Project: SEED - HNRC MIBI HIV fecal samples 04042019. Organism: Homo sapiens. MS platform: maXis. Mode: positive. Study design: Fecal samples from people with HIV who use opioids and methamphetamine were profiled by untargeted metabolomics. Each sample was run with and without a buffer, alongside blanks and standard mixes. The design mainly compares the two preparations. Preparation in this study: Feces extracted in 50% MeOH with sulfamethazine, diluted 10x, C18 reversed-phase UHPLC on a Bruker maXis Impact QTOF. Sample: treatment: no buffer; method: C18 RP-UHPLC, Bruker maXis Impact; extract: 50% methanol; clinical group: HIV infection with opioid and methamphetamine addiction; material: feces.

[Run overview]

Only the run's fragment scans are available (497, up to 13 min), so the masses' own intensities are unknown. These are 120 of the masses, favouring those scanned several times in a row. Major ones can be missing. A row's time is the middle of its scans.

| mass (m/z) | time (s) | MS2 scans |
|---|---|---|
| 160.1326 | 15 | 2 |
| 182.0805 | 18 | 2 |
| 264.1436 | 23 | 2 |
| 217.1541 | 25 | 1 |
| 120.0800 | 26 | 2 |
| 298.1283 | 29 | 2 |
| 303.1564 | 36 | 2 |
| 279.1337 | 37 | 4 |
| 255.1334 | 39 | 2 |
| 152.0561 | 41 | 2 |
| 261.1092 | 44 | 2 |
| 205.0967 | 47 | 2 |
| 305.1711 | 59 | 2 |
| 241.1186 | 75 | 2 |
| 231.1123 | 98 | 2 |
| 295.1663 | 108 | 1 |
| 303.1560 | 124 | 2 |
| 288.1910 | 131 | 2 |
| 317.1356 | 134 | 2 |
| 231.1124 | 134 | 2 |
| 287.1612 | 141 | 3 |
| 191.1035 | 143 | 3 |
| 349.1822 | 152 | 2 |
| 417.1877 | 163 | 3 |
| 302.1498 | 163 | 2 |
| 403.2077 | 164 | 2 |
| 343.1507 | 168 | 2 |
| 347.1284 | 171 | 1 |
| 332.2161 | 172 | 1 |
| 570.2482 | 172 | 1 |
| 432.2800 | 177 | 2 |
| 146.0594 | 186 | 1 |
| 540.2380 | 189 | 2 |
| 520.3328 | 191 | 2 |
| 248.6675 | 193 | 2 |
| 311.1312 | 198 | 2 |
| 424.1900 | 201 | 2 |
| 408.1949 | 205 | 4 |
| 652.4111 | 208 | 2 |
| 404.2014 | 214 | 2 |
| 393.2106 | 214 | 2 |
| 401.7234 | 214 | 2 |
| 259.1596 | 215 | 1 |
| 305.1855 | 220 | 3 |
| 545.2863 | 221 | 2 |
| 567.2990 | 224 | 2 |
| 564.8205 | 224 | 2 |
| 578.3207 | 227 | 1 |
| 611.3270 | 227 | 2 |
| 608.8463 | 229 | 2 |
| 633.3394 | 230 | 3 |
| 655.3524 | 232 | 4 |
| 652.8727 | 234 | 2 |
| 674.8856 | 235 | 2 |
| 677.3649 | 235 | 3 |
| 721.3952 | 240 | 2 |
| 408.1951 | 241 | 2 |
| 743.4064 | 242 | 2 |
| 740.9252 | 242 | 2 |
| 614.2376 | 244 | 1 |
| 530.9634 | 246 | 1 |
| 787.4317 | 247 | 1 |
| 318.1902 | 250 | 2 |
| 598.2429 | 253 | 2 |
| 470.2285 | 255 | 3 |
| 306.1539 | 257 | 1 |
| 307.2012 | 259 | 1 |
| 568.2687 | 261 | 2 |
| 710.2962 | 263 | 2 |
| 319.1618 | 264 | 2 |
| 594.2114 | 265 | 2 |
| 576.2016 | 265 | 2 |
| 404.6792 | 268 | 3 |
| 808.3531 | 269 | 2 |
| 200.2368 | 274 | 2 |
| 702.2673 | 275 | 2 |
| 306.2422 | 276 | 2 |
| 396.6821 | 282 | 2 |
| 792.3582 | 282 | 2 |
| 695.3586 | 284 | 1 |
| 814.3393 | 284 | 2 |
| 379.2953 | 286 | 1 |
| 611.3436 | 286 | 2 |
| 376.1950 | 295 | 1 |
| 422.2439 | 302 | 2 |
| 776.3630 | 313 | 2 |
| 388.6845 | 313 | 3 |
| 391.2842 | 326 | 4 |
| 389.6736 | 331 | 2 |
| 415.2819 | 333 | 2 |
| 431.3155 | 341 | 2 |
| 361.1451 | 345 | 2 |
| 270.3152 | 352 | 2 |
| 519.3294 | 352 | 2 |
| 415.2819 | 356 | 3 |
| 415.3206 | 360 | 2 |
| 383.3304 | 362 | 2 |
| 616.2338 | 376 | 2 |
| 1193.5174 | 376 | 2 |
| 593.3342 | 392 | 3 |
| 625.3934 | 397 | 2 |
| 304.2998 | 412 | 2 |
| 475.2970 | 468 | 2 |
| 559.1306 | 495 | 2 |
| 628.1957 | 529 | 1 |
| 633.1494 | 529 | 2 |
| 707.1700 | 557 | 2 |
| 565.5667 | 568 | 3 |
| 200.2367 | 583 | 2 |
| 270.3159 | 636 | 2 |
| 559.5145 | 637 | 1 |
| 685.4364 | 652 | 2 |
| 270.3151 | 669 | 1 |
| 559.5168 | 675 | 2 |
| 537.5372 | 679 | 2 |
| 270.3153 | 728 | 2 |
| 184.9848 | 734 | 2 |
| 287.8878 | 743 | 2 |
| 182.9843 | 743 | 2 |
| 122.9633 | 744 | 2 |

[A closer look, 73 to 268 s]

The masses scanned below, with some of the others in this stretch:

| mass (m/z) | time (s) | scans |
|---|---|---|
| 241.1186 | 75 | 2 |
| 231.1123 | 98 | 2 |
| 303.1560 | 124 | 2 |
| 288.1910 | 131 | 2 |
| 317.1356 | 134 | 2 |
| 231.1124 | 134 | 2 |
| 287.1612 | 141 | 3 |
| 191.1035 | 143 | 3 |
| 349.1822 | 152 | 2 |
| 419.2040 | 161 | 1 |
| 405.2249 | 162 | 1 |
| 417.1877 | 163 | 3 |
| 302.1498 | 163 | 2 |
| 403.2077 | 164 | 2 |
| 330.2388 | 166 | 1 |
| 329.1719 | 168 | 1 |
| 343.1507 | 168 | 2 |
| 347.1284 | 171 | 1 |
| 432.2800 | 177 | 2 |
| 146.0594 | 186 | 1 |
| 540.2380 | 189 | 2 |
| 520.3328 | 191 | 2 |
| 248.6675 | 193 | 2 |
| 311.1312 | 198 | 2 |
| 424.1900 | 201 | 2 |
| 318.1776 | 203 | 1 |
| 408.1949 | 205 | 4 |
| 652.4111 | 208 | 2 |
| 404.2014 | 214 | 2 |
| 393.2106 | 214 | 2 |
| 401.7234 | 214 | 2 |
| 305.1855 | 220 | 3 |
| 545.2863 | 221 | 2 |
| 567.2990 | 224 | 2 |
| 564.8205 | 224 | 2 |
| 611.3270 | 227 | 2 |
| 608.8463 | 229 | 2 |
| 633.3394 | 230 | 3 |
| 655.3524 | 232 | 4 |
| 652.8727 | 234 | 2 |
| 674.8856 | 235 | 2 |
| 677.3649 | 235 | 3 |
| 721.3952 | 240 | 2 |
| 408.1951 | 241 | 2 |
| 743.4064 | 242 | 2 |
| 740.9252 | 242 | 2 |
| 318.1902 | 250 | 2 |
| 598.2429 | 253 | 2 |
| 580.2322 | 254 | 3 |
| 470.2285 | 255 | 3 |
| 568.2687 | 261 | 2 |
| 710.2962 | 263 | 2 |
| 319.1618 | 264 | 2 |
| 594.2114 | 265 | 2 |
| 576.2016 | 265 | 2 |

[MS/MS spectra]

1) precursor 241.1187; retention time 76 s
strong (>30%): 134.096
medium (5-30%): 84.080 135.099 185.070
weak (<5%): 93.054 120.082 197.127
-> Fragments with one fitting formula: 134.096 C9H12N+, 84.080 C5H10N+. Formula candidates: C11H17N2O4+, score 0.38.

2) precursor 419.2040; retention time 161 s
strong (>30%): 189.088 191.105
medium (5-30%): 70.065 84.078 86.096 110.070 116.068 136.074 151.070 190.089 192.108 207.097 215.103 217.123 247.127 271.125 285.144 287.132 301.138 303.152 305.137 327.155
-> Fragments with one fitting formula: 110.070 C5H8N3+, 86.096 C5H12N+, 70.065 C4H8N+.

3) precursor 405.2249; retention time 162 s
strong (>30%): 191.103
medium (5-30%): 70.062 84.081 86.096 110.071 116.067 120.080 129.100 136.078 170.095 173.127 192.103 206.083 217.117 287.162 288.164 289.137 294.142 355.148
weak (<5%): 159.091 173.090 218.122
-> Fragments with one fitting formula: 173.127 C8H17N2O2+, 170.095 C12H12N+, 120.080 C8H10N+, 110.071 C5H8N3+, 86.096 C5H12N+, 84.081 C5H10N+. Possible markers: 120.080 (phenylalanine immonium), 84.081 (lysine or pipecolate immonium).

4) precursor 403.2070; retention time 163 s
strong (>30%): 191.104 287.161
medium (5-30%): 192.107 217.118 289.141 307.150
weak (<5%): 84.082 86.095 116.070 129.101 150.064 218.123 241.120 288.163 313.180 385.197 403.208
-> Likely formula C19H26N6O4 ([M+H]+, ion C19H27N6O4+).
Annotated peaks: 116.070 C5H10NO2+ | 191.104 C8H11N6+ | 217.118 C10H13N6+ (C9H14O4 lost) | 307.150 C13H19N6O3+ (C6H8O lost) | 385.197 C19H25N6O3+ (H2O lost) | 403.208 C19H27N6O4+ precursor

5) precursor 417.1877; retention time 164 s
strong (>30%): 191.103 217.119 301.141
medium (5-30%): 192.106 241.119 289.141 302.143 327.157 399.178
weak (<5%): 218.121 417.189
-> No annotation.

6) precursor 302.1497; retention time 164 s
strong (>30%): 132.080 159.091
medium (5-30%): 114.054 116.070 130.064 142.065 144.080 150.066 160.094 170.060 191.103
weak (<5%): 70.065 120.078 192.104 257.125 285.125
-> Likely trp-pro, NC(Cc1c[nH]c2ccccc12)C(=O)N1CCCC1C(=O)O or a close isomer (C16H19N3O3, [M+H]+). Likely class: Carboxylic acids and derivatives.
Annotated peaks: 70.065 C4H8N+ | 114.054 C5H8NO2+ (C11H12N2O lost) | 116.070 C5H10NO2+ (C11H10N2O lost) | 130.064 C9H8N+ (C7H12N2O3 lost) | 132.080 C9H10N+ (C7H10N2O3 lost) | 142.065 C10H8N+ (C6H12N2O3 lost) | 144.080 C10H10N+ (C6H10N2O3 lost) | 150.066 C7H8N3O+ (C9H12O2 lost) | 159.091 C10H11N2+ (C6H9NO3 lost) | 170.060 C11H8NO+ (C5H12N2O2 lost)

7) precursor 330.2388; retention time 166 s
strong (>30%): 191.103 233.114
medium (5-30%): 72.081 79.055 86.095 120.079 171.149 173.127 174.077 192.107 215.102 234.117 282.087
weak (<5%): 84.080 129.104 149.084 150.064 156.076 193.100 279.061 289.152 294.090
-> Ion formula probably C16H32N3O4+. A better scan would help confirm this.

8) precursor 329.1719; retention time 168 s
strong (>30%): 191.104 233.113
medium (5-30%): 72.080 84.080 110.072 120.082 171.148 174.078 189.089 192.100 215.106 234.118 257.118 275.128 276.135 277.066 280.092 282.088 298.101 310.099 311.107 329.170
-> Ion formula probably C16H21N6O2+.
Possible structures for C16H20N6O2 [M+H]+ (probability): CC(=O)Nc1nc(N2CCC2)c2ncn(C3C=CC(CO)C3)c2n1 (in silico) 9% | CC(=O)Nc1nc(NC2CC2)c2ncn(C3C=CC(CO)C3)c2n1 (in silico) 3% | CC(=O)OCC1C=CC(n2cnc3c(N4CCC4)nc(N)nc32)C1 (in silico) 3% | something else 85%
Annotated peaks: 72.080 C4H10N+ | 84.080 C5H10N+ | 174.078 C10H10N2O+• | 189.089 C10H11N3O+• | 191.104 C8H11N6+ (C8H10O2 lost) | 192.100 C11H14NO2+ (C5H7N5 lost) | 233.113 C10H13N6O+ (C6H8O lost) | 329.170 C16H21N6O2+ precursor

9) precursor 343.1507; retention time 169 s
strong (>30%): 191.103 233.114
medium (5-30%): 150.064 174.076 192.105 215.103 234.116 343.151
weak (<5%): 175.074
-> Likely formula C16H18N6O3 ([M+H]+, ion C16H19N6O3+).
Possible structures for C16H18N6O3 [M+H]+ (probability): CC(=O)Nc1nc(NC2CC2)c2ncn(C3C=CC(C(=O)O)C3)c2n1 (in silico) 18% | something else 82%
Annotated peaks: 174.076 C8H8N5+ (C8H11NO3 lost) | 191.103 C8H11N6+ (C8H8O3 lost) | 215.103 C10H11N6+ (C6H8O3 lost) | 233.114 C10H13N6O+ (C6H6O2 lost) | 343.151 C16H19N6O3+ precursor

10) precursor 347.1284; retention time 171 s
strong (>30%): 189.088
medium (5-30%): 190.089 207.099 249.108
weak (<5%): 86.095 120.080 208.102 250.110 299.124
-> Not annotated.

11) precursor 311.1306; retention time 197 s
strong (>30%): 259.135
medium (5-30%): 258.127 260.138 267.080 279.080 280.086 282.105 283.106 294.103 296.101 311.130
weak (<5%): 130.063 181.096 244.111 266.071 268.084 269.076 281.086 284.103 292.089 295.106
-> [M+H]+ of C19H19ClN2, probably Desloratadine, Clc1ccc2c(c1)CCc1cccnc1C2=C1CCNCC1. Likely class: Benzazepines.
Possible structures for C19H19ClN2 [M+H]+ (probability): Desloratadine, Clc1ccc2c(c1)CCc1cccnc1C2=C1CCNCC1 83% | Clc1ccc2c(c1)CCc1ccncc1C2=C1CCNCC1 4% | something else 13%
Annotated peaks: 259.135 C19H17N+• | 267.080 C17H14ClN+• | 279.080 C18H14ClN+• | 280.086 C18H15ClN+ (CH5N lost) | 294.103 C19H17ClN+ (NH3 lost) | 311.130 C19H20ClN2+ precursor

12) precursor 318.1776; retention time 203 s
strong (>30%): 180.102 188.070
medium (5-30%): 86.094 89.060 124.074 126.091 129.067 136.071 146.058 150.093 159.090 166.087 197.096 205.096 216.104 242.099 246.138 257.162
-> Fragments with one fitting formula: 126.091 C7H12NO+, 89.060 C4H9O2+.

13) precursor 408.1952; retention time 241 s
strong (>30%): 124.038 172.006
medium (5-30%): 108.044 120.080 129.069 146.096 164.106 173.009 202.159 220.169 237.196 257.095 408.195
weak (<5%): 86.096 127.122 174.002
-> [M+H]+ of C20H29N3O4S; a weak lead is CC(C)CN(CC(O)C(N)Cc1ccccc1)S(=O)(=O)c1ccc(N)c(O)c1 or something close to it. Likely class: Benzene and substituted derivatives.
Possible structures for C20H29N3O4S [M+H]+ (probability): CC(C)CN(CC(O)C(N)Cc1ccccc1)S(=O)(=O)c1ccc(N)c(O)c1 36% | CC(C)CN(CC(O)C(N)Cc1ccccc1)S(=O)(=O)c1ccc(O)c(N)c1 11% | CC(C)CN(CC(O)C(N)Cc1ccccc1)S(=O)(=O)c1ccc(NO)cc1 4% | something else 49%
Annotated peaks: 108.044 C6H6NO+ | 120.080 C8H10N+ | 124.038 C6H6NO2+ | 127.122 C7H15N2+ | 129.069 C10H9+ | 146.096 C10H12N+ | 164.106 C10H14NO+ | 172.006 C6H6NO3S+ | 202.159 C14H20N+ | 220.169 C14H22NO+ (C6H8N2O3S lost) | 237.196 C14H25N2O+ (C6H5NO3S lost) | 257.095 C11H17N2O3S+ (C9H13NO lost) | 408.195 C20H30N3O4S+ precursor

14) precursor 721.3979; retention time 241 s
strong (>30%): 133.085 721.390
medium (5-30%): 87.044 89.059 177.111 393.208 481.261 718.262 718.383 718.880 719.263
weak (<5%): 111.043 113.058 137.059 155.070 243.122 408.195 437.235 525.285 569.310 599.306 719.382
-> Ion formula probably C43H53N4O6+. A better scan would help confirm this.
Annotated peaks: 87.044 C4H7O2+ | 111.043 C6H7O2+ | 137.059 C8H9O2+ | 155.070 C8H11O3+ | 393.208 C28H27NO+• | 408.195 C28H26NO2+ | 481.261 C35H33N2+ | 569.310 C34H41N4O4+ (C9H12O2 lost) | 599.306 C36H43N2O6+ (C7H10N2 lost) | 721.390 C43H53N4O6+ precursor

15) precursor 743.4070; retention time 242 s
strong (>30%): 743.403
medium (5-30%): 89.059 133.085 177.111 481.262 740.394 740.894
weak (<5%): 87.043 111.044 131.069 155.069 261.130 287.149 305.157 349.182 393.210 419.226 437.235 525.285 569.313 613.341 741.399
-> Fragments with one fitting formula: 155.069 C8H11O3+, 133.085 C6H13O3+, 111.044 C6H7O2+, 89.059 C4H9O2+, 87.043 C4H7O2+. Possible markers: 133.085 (polyethylene glycol unit), 89.059 (polyethylene glycol unit).

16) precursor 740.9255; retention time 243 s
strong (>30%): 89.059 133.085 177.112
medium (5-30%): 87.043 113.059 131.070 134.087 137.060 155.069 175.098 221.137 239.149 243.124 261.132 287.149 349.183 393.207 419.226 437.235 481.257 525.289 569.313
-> Fragments with one fitting formula: 137.060 C8H9O2+, 133.085 C6H13O3+, 131.070 C6H11O3+, 89.059 C4H9O2+, 87.043 C4H7O2+. Possible markers: 133.085 (polyethylene glycol unit), 89.059 (polyethylene glycol unit).

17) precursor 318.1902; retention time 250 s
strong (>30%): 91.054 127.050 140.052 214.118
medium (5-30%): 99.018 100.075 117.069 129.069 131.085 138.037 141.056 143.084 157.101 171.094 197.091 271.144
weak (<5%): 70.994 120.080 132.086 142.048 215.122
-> Fragments with one fitting formula: 157.101 C12H13+, 127.050 C5H7N2O2+, 117.069 C9H9+, 100.075 C5H10NO+, 99.018 C3H3N2O2+, 91.054 C7H7+. Possible markers: 91.054 (benzyl or tropylium).

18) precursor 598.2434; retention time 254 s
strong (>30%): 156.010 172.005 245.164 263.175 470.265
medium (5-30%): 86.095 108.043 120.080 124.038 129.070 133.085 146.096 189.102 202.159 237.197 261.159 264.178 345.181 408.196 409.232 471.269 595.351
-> Fragments with one fitting formula: 146.096 C10H12N+, 133.085 C6H13O3+, 129.070 C10H9+, 120.080 C8H10N+, 86.095 C5H12N+.

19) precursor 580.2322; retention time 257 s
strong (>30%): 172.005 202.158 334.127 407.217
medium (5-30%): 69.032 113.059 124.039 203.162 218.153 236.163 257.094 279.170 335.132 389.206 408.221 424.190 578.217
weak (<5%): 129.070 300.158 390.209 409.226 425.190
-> Ion formula probably C27H38N3O9S+.
Annotated peaks: 113.059 C6H9O2+ | 124.039 C6H6NO2+ | 129.070 C10H9+ | 172.005 C6H6NO3S+ | 202.158 C14H20N+ | 218.153 C14H20NO+ | 236.163 C14H22NO2+ | 279.170 C15H23N2O3+ | 389.206 C21H29N2O5+ (C6H9NO4S lost) | 425.190 C20H29N2O8+ (C7H9NOS lost)

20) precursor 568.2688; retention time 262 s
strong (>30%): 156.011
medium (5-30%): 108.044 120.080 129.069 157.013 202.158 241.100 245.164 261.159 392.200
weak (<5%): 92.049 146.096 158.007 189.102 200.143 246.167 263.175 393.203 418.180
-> Likely formula C27H41N3O8S ([M+H]+, ion C27H42N3O8S+). Likely class: Benzene and substituted derivatives.
Annotated peaks: 92.049 C6H6N+ | 108.044 C6H6NO+ | 120.080 C8H10N+ | 129.069 C10H9+ | 146.096 C10H12N+ | 156.011 C6H6NO2S+ | 189.102 C11H13N2O+ | 200.143 C14H18N+ | 202.158 C14H20N+ | 245.164 C15H21N2O+ | 261.159 C15H21N2O2+ | 418.180 C26H28NO2S+

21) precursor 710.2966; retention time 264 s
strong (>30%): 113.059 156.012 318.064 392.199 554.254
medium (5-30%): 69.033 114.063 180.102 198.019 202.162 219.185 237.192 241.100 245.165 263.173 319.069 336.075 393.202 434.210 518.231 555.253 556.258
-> Fragments with one fitting formula: 113.059 C6H9O2+, 69.033 C4H5O+.

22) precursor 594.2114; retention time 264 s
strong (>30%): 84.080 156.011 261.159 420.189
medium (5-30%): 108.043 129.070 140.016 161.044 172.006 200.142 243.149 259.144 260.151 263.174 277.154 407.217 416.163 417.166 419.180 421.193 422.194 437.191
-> Fragments with one fitting formula: 129.070 C10H9+, 84.080 C5H10N+. Possible markers: 84.080 (lysine or pipecolate immonium). Formula candidates: C27H36N3O10S+, score 0.36.

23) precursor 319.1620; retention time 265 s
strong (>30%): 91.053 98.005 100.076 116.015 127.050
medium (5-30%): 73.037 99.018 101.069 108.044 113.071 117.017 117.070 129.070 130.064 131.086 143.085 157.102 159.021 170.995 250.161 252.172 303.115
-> Fragments with one fitting formula: 127.050 C5H7N2O2+, 117.070 C9H9+, 108.044 C6H6NO+, 100.076 C5H10NO+, 99.018 C3H3N2O2+, 91.053 C7H7+. Possible markers: 91.053 (benzyl or tropylium).

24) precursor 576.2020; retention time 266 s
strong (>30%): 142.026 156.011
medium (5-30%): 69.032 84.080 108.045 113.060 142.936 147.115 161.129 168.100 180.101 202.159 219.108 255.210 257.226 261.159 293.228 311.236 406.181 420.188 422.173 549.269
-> Fragments with one fitting formula: 84.080 C5H10N+.

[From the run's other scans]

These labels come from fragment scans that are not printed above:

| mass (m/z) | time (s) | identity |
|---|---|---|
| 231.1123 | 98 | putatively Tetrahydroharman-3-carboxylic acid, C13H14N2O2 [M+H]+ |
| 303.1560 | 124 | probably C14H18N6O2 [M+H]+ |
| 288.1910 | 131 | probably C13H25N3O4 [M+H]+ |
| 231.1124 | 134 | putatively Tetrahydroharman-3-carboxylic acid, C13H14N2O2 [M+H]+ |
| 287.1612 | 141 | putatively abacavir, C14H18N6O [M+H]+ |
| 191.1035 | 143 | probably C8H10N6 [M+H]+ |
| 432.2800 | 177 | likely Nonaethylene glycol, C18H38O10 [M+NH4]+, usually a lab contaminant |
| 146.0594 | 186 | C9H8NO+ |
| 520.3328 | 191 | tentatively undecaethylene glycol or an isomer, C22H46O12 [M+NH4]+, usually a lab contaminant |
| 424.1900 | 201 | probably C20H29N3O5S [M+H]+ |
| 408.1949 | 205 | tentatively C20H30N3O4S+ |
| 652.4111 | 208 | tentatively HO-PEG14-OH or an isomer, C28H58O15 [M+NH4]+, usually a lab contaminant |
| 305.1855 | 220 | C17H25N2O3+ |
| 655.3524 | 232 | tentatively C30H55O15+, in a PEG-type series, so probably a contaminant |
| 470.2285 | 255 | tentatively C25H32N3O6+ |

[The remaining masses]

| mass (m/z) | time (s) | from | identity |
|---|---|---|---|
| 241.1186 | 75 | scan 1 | unknown |
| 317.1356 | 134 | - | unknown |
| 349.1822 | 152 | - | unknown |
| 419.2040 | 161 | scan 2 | unknown |
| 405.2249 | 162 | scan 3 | unknown |
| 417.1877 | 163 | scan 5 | unknown |
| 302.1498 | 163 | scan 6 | likely trp-pro or an isomer, C16H19N3O3 [M+H]+ |
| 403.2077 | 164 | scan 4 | probably C19H26N6O4 [M+H]+ |
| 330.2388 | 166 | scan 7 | tentatively C16H32N3O4+ |
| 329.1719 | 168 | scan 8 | tentatively C16H21N6O2+ |
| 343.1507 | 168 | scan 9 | probably C16H18N6O3 [M+H]+ |
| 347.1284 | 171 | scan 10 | unknown |
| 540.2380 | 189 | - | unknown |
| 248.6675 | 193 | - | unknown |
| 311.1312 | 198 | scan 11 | likely Desloratadine, C19H19ClN2 [M+H]+ |
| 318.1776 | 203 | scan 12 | unknown |
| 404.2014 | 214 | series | probably a PEG-type polymer or detergent, in a series 44.026 Da apart in neutral mass |
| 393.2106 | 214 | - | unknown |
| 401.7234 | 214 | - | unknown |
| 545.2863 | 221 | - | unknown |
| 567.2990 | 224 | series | probably a PEG-type polymer or detergent, in a series 44.026 Da apart in neutral mass |
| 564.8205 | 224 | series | probably a PEG-type polymer or detergent, in a series 44.026 Da apart in neutral mass |
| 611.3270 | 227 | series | probably a PEG-type polymer or detergent, in a series 44.026 Da apart in neutral mass |
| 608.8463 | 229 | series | probably a PEG-type polymer or detergent, in a series 44.026 Da apart in neutral mass |
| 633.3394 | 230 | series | probably a PEG-type polymer or detergent, in a series 44.026 Da apart in neutral mass |
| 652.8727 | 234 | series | probably a PEG-type polymer or detergent, in a series 44.026 Da apart in neutral mass |
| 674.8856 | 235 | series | probably a PEG-type polymer or detergent, in a series 44.026 Da apart in neutral mass |
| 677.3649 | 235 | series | probably a PEG-type polymer or detergent, in a series 44.026 Da apart in neutral mass |
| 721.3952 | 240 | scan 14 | tentatively C43H53N4O6+ |
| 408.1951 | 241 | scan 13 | tentatively CC(C)CN(CC(O)C(N)Cc1ccccc1)S(=O)(=O)c1ccc(N)c(O)c1 or an isomer, C20H29N3O4S [M+H]+ |
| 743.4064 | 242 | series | probably a PEG-type polymer or detergent, in a series 44.026 Da apart in neutral mass |
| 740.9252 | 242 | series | probably a PEG-type polymer or detergent, in a series 44.026 Da apart in neutral mass |
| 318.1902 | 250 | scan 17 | unknown |
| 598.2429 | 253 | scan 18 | unknown |
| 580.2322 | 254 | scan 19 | tentatively C27H38N3O9S+ |
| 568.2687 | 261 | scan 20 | probably C27H41N3O8S [M+H]+ |
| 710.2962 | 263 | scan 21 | unknown |
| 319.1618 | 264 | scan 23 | unknown |
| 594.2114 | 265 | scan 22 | unknown |
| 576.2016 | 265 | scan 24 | unknown |